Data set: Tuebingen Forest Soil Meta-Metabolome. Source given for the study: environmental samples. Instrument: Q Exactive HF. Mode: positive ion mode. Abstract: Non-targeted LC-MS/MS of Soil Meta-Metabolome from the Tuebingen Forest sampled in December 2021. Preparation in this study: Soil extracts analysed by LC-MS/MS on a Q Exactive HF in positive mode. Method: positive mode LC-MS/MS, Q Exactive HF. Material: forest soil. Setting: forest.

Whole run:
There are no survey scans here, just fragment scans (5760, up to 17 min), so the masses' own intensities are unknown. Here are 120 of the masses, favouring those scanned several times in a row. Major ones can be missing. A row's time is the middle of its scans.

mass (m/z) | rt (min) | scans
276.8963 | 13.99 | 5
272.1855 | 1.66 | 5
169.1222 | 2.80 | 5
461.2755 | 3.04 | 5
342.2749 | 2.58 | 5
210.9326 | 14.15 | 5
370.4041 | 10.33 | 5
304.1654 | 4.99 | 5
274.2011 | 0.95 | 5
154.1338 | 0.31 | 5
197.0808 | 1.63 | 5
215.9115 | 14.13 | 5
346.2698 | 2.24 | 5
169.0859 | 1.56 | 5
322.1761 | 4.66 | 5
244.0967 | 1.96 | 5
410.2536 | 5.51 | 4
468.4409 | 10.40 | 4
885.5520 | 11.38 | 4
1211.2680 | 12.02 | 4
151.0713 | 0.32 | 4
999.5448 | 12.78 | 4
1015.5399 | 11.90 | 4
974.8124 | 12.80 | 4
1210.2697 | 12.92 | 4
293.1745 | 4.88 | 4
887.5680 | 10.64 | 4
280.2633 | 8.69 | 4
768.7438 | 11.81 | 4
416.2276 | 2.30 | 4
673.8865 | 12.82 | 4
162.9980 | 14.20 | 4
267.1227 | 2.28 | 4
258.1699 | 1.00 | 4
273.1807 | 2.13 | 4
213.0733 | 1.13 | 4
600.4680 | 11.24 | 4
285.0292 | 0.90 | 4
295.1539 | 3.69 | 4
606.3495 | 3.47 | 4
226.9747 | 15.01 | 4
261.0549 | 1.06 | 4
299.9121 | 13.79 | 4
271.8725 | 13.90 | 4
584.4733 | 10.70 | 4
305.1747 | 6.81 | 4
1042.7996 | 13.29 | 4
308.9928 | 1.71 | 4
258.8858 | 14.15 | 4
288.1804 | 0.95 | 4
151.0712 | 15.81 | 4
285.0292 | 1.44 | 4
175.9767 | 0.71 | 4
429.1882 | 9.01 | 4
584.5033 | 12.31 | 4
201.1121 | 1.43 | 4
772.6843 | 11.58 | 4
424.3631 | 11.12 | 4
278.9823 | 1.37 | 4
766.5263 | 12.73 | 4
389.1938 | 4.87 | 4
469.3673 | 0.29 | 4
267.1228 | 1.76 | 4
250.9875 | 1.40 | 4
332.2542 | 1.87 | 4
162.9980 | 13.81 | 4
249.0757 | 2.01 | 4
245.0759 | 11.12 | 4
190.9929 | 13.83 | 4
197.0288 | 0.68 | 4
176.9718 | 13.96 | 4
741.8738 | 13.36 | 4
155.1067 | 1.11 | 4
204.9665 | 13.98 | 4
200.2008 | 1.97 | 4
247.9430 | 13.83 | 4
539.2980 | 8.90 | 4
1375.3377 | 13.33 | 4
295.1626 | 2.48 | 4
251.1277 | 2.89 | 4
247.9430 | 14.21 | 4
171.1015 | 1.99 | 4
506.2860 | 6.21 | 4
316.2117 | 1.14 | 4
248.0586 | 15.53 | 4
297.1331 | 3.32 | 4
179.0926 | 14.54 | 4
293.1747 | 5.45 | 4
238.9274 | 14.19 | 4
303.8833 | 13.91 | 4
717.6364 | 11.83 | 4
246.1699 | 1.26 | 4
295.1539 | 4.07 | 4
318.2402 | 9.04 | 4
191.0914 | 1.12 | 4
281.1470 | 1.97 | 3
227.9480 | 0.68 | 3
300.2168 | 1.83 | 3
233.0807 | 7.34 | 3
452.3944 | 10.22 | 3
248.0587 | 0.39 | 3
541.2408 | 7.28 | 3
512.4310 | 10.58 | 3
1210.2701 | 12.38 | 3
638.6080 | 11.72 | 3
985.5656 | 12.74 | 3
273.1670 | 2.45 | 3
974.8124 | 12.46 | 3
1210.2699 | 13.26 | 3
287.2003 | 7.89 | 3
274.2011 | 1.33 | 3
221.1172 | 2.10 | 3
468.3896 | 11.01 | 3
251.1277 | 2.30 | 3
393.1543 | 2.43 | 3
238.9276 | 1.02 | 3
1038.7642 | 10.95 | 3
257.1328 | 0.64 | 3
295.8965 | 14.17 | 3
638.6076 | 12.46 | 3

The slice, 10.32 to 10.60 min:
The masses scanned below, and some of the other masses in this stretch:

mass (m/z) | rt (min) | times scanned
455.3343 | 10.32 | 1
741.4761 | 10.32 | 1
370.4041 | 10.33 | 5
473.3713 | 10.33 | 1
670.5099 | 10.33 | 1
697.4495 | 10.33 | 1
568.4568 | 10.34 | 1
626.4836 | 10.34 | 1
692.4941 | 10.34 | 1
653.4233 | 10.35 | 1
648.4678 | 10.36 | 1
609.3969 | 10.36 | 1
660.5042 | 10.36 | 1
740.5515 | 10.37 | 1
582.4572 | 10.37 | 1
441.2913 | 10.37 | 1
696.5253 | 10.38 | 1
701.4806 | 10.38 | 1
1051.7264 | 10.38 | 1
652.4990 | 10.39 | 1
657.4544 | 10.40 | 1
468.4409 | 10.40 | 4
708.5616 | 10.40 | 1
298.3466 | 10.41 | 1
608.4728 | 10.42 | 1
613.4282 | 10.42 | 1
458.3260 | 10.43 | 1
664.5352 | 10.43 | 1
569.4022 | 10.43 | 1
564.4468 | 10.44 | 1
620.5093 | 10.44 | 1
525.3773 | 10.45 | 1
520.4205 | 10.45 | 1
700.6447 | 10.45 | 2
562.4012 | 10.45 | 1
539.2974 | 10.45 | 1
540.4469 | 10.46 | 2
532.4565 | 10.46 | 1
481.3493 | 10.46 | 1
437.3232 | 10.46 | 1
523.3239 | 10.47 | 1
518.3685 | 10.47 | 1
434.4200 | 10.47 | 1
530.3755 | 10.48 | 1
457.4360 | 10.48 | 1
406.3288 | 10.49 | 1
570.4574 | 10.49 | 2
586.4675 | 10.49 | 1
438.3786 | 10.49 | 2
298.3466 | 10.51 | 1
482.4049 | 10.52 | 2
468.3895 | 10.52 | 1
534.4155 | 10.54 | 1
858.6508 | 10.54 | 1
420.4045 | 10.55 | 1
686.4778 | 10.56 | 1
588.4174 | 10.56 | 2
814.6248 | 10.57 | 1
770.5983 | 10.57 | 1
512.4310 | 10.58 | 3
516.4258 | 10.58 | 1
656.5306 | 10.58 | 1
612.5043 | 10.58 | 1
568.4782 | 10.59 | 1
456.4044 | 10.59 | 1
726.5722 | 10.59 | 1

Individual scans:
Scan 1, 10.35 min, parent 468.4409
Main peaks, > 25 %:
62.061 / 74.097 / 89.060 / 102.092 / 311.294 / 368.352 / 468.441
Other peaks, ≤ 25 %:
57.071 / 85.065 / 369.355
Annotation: C29H58NO3+; most likely C29H57NO3 as [M+H]+. No structure assigned. (p = 0.72).
Peak formulas, by exact mass: m/z 468.441 C29H58NO3+ (precursor); m/z 102.092 C5H12NO+; m/z 85.065 C5H9O+; m/z 74.097 C4H12N+; m/z 62.061 C2H8NO+; m/z 57.071 C4H9+
Possible structures for C29H57NO3 [M+H]+ (probability): CCCCCCCCCCCCCCCCCC(=O)OCCN1C(C)(C)CC(O)CC1(C)C (0.19); none of these (0.81)

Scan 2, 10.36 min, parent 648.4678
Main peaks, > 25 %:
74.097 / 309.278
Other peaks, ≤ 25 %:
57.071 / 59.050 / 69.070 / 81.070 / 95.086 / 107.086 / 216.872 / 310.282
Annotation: Fragments with one fitting formula: 107.086 C8H11+, 95.086 C7H11+, 81.070 C6H9+, 74.097 C4H12N+, 69.070 C5H9+.

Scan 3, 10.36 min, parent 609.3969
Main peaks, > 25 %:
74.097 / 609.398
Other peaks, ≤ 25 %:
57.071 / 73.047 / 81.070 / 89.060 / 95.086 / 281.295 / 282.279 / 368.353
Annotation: Fragments with one fitting formula: 95.086 C7H11+, 89.060 C4H9O2+, 81.070 C6H9+, 74.097 C4H12N+, 57.071 C4H9+.

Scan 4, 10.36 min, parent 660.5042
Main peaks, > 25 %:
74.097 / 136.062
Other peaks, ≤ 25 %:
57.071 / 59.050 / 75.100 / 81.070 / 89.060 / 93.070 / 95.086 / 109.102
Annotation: Fragments with one fitting formula: 136.062 C5H6N5+, 74.097 C4H12N+. Commonly read as 136.062 (protonated adenine), though other structures fit.

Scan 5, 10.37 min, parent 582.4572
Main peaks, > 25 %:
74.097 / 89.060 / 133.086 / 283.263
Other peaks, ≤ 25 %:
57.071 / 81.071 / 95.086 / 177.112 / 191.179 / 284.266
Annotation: Composition C30H64NO9+; not identified further. A better scan would help confirm this. (p = 0.96).
Peak formulas, by exact mass: m/z 283.263 C18H35O2+; m/z 191.179 C14H23+; m/z 177.112 C8H17O4+; m/z 95.086 C7H11+; m/z 89.060 C4H9O2+; m/z 81.071 C6H9+; m/z 57.071 C4H9+

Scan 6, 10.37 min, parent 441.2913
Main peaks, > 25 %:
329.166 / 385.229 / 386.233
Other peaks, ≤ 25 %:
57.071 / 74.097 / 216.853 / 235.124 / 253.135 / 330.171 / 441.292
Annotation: Precursor loses C4H8 to 385.229. Fragments with one fitting formula: 74.097 C4H12N+.

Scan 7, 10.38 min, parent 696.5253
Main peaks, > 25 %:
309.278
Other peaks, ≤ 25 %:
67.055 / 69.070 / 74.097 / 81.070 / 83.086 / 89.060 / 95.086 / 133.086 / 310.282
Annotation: Composition C36H74NO11+; not identified further.

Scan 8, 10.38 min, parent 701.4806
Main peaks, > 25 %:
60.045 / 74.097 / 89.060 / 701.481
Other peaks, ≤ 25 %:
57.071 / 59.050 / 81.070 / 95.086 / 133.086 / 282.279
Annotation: Composition C36H70NaO11+; not identified further. This ion alone may not settle the call.

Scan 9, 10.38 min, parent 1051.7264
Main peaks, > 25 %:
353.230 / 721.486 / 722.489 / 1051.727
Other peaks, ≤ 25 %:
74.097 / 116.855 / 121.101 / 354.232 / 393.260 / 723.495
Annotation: Fragments with one fitting formula: 74.097 C4H12N+.

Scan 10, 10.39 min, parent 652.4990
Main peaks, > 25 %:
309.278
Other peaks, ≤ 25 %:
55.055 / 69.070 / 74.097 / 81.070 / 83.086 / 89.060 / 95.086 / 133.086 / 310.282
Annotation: Composition C34H70NO10+; not identified further.

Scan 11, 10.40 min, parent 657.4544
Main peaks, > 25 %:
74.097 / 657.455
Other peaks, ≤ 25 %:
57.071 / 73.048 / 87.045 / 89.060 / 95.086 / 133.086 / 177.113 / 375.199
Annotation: Composition C34H66NaO10+; not identified further. This ion alone may not settle the call.

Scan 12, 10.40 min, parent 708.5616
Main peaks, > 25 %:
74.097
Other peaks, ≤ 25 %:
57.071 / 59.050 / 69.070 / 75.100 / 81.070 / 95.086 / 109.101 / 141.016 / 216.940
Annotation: Tentative composition C38H78NO10+. This ion alone may not settle the call. (p = 0.55).
Peak formulas, by exact mass: m/z 109.101 C8H13+; m/z 95.086 C7H11+; m/z 81.070 C6H9+; m/z 74.097 C4H12N+; m/z 69.070 C5H9+; m/z 59.050 C3H7O+; m/z 57.071 C4H9+

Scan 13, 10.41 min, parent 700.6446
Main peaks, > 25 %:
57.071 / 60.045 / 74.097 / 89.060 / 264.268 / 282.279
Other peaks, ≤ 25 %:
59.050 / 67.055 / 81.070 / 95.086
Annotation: C42H86NO6+; most likely C42H85NO6 as [M+H]+. No structure assigned. (p = 0.88). Likely class: Sphingolipids.
Peak formulas, by exact mass: m/z 282.279 C18H36NO+; m/z 264.268 C18H34N+; m/z 95.086 C7H11+; m/z 81.070 C6H9+; m/z 74.097 C4H12N+; m/z 67.055 C5H7+; m/z 60.045 C2H6NO+; m/z 59.050 C3H7O+; m/z 57.071 C4H9+

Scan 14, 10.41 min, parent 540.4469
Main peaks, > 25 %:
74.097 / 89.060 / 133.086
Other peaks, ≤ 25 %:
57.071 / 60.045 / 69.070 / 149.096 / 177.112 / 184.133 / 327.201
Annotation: Composition C28H62NO8+; not identified further. (p = 0.94). Likely class: Organooxygen compounds.
Peak formulas, by exact mass: m/z 327.201 C14H31O8+; m/z 184.133 C10H18NO2+; m/z 69.070 C5H9+; m/z 57.071 C4H9+

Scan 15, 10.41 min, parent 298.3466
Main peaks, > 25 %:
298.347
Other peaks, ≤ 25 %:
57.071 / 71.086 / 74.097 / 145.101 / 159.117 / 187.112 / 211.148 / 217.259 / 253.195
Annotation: Composition C20H44N+; not identified further. (p = 0.96). Likely class: Organonitrogen compounds.
Peak formulas, by exact mass: m/z 298.347 C20H44N+ (precursor); m/z 74.097 C4H12N+; m/z 71.086 C5H11+; m/z 57.071 C4H9+

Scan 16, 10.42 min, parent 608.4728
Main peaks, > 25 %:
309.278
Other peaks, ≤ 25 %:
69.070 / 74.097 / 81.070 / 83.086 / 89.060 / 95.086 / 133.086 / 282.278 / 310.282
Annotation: C32H66NO9+; most likely C32H62O9 as [M+NH4]+. No structure assigned.

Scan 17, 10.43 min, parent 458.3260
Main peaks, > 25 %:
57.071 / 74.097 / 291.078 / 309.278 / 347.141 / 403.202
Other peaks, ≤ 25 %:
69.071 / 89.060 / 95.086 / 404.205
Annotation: Tentative composition C28H44NO4+.

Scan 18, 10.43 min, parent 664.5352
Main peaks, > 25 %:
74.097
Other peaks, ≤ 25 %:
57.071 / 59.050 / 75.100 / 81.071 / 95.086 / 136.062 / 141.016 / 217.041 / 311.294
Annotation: Tentative composition C36H74NO9+. This ion alone may not settle the call. (p = 0.56).
Peak formulas, by exact mass: m/z 136.062 C4H10NO4+; m/z 95.086 C7H11+; m/z 81.071 C6H9+; m/z 74.097 C4H12N+; m/z 59.050 C3H7O+; m/z 57.071 C4H9+

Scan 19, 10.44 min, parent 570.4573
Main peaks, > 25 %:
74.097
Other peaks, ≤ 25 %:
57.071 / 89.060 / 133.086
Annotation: Tentative composition C29H64NO9+. (p = 0.83). Likely class: Organooxygen compounds.
Peak formulas, by exact mass: m/z 89.060 C4H9O2+; m/z 57.071 C4H9+

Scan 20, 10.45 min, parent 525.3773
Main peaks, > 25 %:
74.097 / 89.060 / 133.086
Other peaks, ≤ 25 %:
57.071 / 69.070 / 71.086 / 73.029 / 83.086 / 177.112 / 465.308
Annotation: Fragments with one fitting formula: 89.060 C4H9O2+, 83.086 C6H11+, 74.097 C4H12N+, 73.029 C3H5O2+, 71.086 C5H11+, 69.070 C5H9+. Commonly read as 89.060 (polyethylene glycol unit), though other structures fit.

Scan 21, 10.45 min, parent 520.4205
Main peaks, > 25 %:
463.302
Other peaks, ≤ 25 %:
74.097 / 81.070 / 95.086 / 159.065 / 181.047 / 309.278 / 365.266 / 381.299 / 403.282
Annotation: Fragments with one fitting formula: 95.086 C7H11+, 81.070 C6H9+, 74.097 C4H12N+.

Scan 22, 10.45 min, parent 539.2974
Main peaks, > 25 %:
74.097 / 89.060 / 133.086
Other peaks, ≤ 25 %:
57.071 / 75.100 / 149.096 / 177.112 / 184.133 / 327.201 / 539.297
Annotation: C27H48KO8+; most likely C27H48O8 as [M+K]+. No structure assigned. This ion alone may not settle the call. (p = 0.88).
Peak formulas, by exact mass: m/z 539.297 C27H48KO8+ (precursor); m/z 57.071 C4H9+

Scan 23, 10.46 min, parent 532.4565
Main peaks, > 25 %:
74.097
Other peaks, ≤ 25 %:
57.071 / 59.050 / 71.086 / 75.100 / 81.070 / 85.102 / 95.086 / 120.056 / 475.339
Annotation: Tentative composition C30H62NO6+. This ion alone may not settle the call. (p = 0.76).
Peak formulas, by exact mass: m/z 74.097 C4H12N+; m/z 57.071 C4H9+

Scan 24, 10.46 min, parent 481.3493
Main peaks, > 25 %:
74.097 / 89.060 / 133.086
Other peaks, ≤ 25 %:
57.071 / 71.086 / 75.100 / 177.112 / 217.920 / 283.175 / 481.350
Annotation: Fragments with one fitting formula: 89.060 C4H9O2+, 74.097 C4H12N+, 57.071 C4H9+. Commonly read as 89.060 (polyethylene glycol unit), though other structures fit.

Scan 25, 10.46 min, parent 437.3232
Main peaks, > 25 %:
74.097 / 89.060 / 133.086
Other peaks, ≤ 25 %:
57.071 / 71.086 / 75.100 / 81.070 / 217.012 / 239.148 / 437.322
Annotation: Fragments with one fitting formula: 89.060 C4H9O2+, 81.070 C6H9+, 74.097 C4H12N+, 71.086 C5H11+, 57.071 C4H9+. Commonly read as 89.060 (polyethylene glycol unit), though other structures fit.

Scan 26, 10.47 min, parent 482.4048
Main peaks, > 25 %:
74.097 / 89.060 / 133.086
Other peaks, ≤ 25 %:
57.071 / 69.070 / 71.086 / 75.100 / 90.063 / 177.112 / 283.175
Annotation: Composition C25H56NO7+; not identified further. (p = 0.95). Likely class: Organooxygen compounds.
Peak formulas, by exact mass: m/z 283.175 C12H27O7+; m/z 57.071 C4H9+

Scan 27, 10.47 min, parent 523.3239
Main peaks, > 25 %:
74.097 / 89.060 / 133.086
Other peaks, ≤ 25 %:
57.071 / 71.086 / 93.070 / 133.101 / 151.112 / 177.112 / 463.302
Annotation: Elutes with scan 22, and the two masses fit one molecule, C27H48O8, as [M+K]+ there and [M+Na]+ here. That would make the ion C27H48NaO8+.
Peak formulas, by exact mass: m/z 151.112 C10H15O+; m/z 93.070 C7H9+; m/z 71.086 C5H11+; m/z 57.071 C4H9+

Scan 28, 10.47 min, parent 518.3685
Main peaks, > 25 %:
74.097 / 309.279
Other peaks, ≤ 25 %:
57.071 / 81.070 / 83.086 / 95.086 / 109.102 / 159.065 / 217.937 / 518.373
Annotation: Appears at about the same time as scan 22, and together they fit one molecule, C27H48O8, as [M+K]+ there and [M+NH4]+ here. That would make the ion C27H52NO8+.
Peak formulas, by exact mass: m/z 518.373 C27H52NO8+ (precursor); m/z 309.279 C20H37O2+; m/z 159.065 C7H11O4+; m/z 109.102 C8H13+; m/z 95.086 C7H11+; m/z 83.086 C6H11+; m/z 81.070 C6H9+; m/z 57.071 C4H9+

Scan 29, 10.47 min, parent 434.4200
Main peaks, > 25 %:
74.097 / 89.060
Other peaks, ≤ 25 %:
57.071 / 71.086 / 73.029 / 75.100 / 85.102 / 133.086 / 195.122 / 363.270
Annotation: Fragments with one fitting formula: 89.060 C4H9O2+, 85.102 C6H13+, 74.097 C4H12N+, 73.029 C3H5O2+, 71.086 C5H11+. Commonly read as 89.060 (polyethylene glycol unit), though other structures fit.

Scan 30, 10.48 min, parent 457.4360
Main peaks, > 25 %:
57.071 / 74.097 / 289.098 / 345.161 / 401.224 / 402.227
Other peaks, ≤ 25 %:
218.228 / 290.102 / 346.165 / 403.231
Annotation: Tentative composition C27H57N2O3+. A better scan would help confirm this. Much of the strong signal is not assigned to this ion.

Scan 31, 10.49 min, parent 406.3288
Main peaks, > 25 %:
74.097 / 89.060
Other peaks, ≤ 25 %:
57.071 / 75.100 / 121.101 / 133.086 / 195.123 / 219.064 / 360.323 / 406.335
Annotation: Tentative composition C23H45NNaO3+. (p = 0.53).
Peak formulas, by exact mass: m/z 406.335 C23H45NNaO3+ (precursor); m/z 74.097 C4H12N+; m/z 57.071 C4H9+

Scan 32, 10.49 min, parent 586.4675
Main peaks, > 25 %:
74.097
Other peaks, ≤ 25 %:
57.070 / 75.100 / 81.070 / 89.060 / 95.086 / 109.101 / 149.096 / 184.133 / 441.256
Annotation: Candidate ion formulas, none certain: C33H64NO7+ 0.81. If C33H64NO7+: assigned product ions: 184.133 C10H18NO2+, 74.097 C4H12N+, 57.070 C4H9+.

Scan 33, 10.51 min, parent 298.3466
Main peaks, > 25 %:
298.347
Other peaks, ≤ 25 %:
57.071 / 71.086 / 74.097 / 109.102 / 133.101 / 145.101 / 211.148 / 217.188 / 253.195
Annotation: Composition C20H44N+; not identified further. (p = 0.96). Likely class: Organonitrogen compounds.
Peak formulas, by exact mass: m/z 298.347 C20H44N+ (precursor); m/z 74.097 C4H12N+; m/z 71.086 C5H11+; m/z 57.071 C4H9+

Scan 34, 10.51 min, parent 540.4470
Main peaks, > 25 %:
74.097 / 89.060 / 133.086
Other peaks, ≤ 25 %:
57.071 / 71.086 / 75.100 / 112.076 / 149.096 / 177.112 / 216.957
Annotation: Composition C28H62NO8+; not identified further. (p = 0.94). Likely class: Organooxygen compounds.
Peak formulas, by exact mass: m/z 71.086 C5H11+; m/z 57.071 C4H9+

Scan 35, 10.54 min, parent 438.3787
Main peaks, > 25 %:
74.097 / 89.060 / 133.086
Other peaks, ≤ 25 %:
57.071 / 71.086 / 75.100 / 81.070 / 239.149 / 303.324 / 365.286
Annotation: Composition C23H52NO6+; not identified further. (p = 0.97).
Peak formulas, by exact mass: m/z 239.149 C10H23O6+; m/z 81.070 C6H9+; m/z 71.086 C5H11+; m/z 57.071 C4H9+

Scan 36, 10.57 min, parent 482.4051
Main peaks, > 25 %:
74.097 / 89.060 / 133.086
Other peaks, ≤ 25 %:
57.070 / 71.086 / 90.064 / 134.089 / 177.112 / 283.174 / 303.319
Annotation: Composition C25H56NO7+; not identified further. (p = 0.95).
Peak formulas, by exact mass: m/z 71.086 C5H11+; m/z 57.070 C4H9+

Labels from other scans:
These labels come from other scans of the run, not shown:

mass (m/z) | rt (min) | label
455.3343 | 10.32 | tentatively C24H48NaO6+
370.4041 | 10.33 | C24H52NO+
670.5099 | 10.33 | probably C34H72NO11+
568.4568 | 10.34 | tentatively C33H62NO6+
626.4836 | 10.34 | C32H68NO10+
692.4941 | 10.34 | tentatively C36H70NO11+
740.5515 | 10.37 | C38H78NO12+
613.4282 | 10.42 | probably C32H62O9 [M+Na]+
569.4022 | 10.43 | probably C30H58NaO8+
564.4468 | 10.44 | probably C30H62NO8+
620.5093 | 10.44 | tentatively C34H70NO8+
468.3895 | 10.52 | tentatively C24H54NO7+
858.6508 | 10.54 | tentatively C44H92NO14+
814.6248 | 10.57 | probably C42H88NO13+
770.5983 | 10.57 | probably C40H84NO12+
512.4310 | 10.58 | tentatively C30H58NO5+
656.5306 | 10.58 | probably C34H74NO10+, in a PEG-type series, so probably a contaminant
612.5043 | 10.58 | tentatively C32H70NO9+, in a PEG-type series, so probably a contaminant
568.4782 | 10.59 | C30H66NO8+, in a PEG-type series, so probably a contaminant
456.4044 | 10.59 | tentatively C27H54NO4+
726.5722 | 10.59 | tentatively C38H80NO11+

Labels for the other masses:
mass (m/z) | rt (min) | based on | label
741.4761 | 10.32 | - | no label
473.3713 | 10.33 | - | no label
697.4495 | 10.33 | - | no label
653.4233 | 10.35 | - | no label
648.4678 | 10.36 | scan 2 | no label
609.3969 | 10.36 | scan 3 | no label
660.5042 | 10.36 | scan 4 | no label
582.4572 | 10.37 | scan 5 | probably C30H64NO9+
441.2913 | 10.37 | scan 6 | no label
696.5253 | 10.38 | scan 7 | probably C36H74NO11+
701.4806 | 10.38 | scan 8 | probably C36H70NaO11+
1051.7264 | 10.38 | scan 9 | no label
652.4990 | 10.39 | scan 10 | probably C34H70NO10+
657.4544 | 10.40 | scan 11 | probably C34H66NaO10+
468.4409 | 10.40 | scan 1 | probably C29H57NO3 [M+H]+
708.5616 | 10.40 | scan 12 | tentatively C38H78NO10+
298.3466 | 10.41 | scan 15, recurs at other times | C20H44N+ (perhaps background, or a peak's tail)
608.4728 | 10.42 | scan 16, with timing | probably [M+NH4]+ of the molecule that gives 613.4282 (C32H62O9)
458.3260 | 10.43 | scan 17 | tentatively C28H44NO4+
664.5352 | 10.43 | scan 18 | tentatively C36H74NO9+
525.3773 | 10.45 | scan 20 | no label
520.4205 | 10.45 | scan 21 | no label
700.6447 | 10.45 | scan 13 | probably C42H85NO6 [M+H]+
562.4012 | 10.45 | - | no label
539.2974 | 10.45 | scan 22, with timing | probably [M+K]+ of the molecule that gives 523.3239 (C27H48O8)
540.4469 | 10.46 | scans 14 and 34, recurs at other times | C28H62NO8+ (perhaps background, or a peak's tail)
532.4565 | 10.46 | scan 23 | tentatively C30H62NO6+
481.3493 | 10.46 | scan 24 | no label
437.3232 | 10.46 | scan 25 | no label
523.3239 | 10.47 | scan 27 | probably C27H48O8 [M+Na]+
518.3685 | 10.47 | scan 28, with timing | probably [M+NH4]+ of the molecule that gives 523.3239 (C27H48O8)
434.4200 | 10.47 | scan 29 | no label
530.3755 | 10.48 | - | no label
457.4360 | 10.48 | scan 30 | tentatively C27H57N2O3+ (the spectrum may be mixed)
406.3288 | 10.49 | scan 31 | tentatively C23H45NNaO3+
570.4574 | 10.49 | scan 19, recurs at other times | tentatively C29H64NO9+ (perhaps background, or a peak's tail)
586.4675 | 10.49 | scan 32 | no label
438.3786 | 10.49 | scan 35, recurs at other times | C23H52NO6+ (perhaps background, or a peak's tail)
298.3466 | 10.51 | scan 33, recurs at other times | C20H44N+ (perhaps background, or a peak's tail)
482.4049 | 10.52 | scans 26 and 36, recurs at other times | C25H56NO7+ (perhaps background, or a peak's tail)
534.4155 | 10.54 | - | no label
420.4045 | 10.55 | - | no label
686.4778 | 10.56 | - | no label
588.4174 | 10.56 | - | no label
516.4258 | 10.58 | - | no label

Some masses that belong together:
- At 10.42 min, 2 masses probably come from one molecule, C32H62O9: 613.4282 [M+Na]+ and 608.4728 [M+NH4]+.
- At 10.47 min, 3 masses probably come from one molecule, C27H48O8: 523.3239 [M+Na]+, 518.3685 [M+NH4]+ and 539.2974 [M+K]+.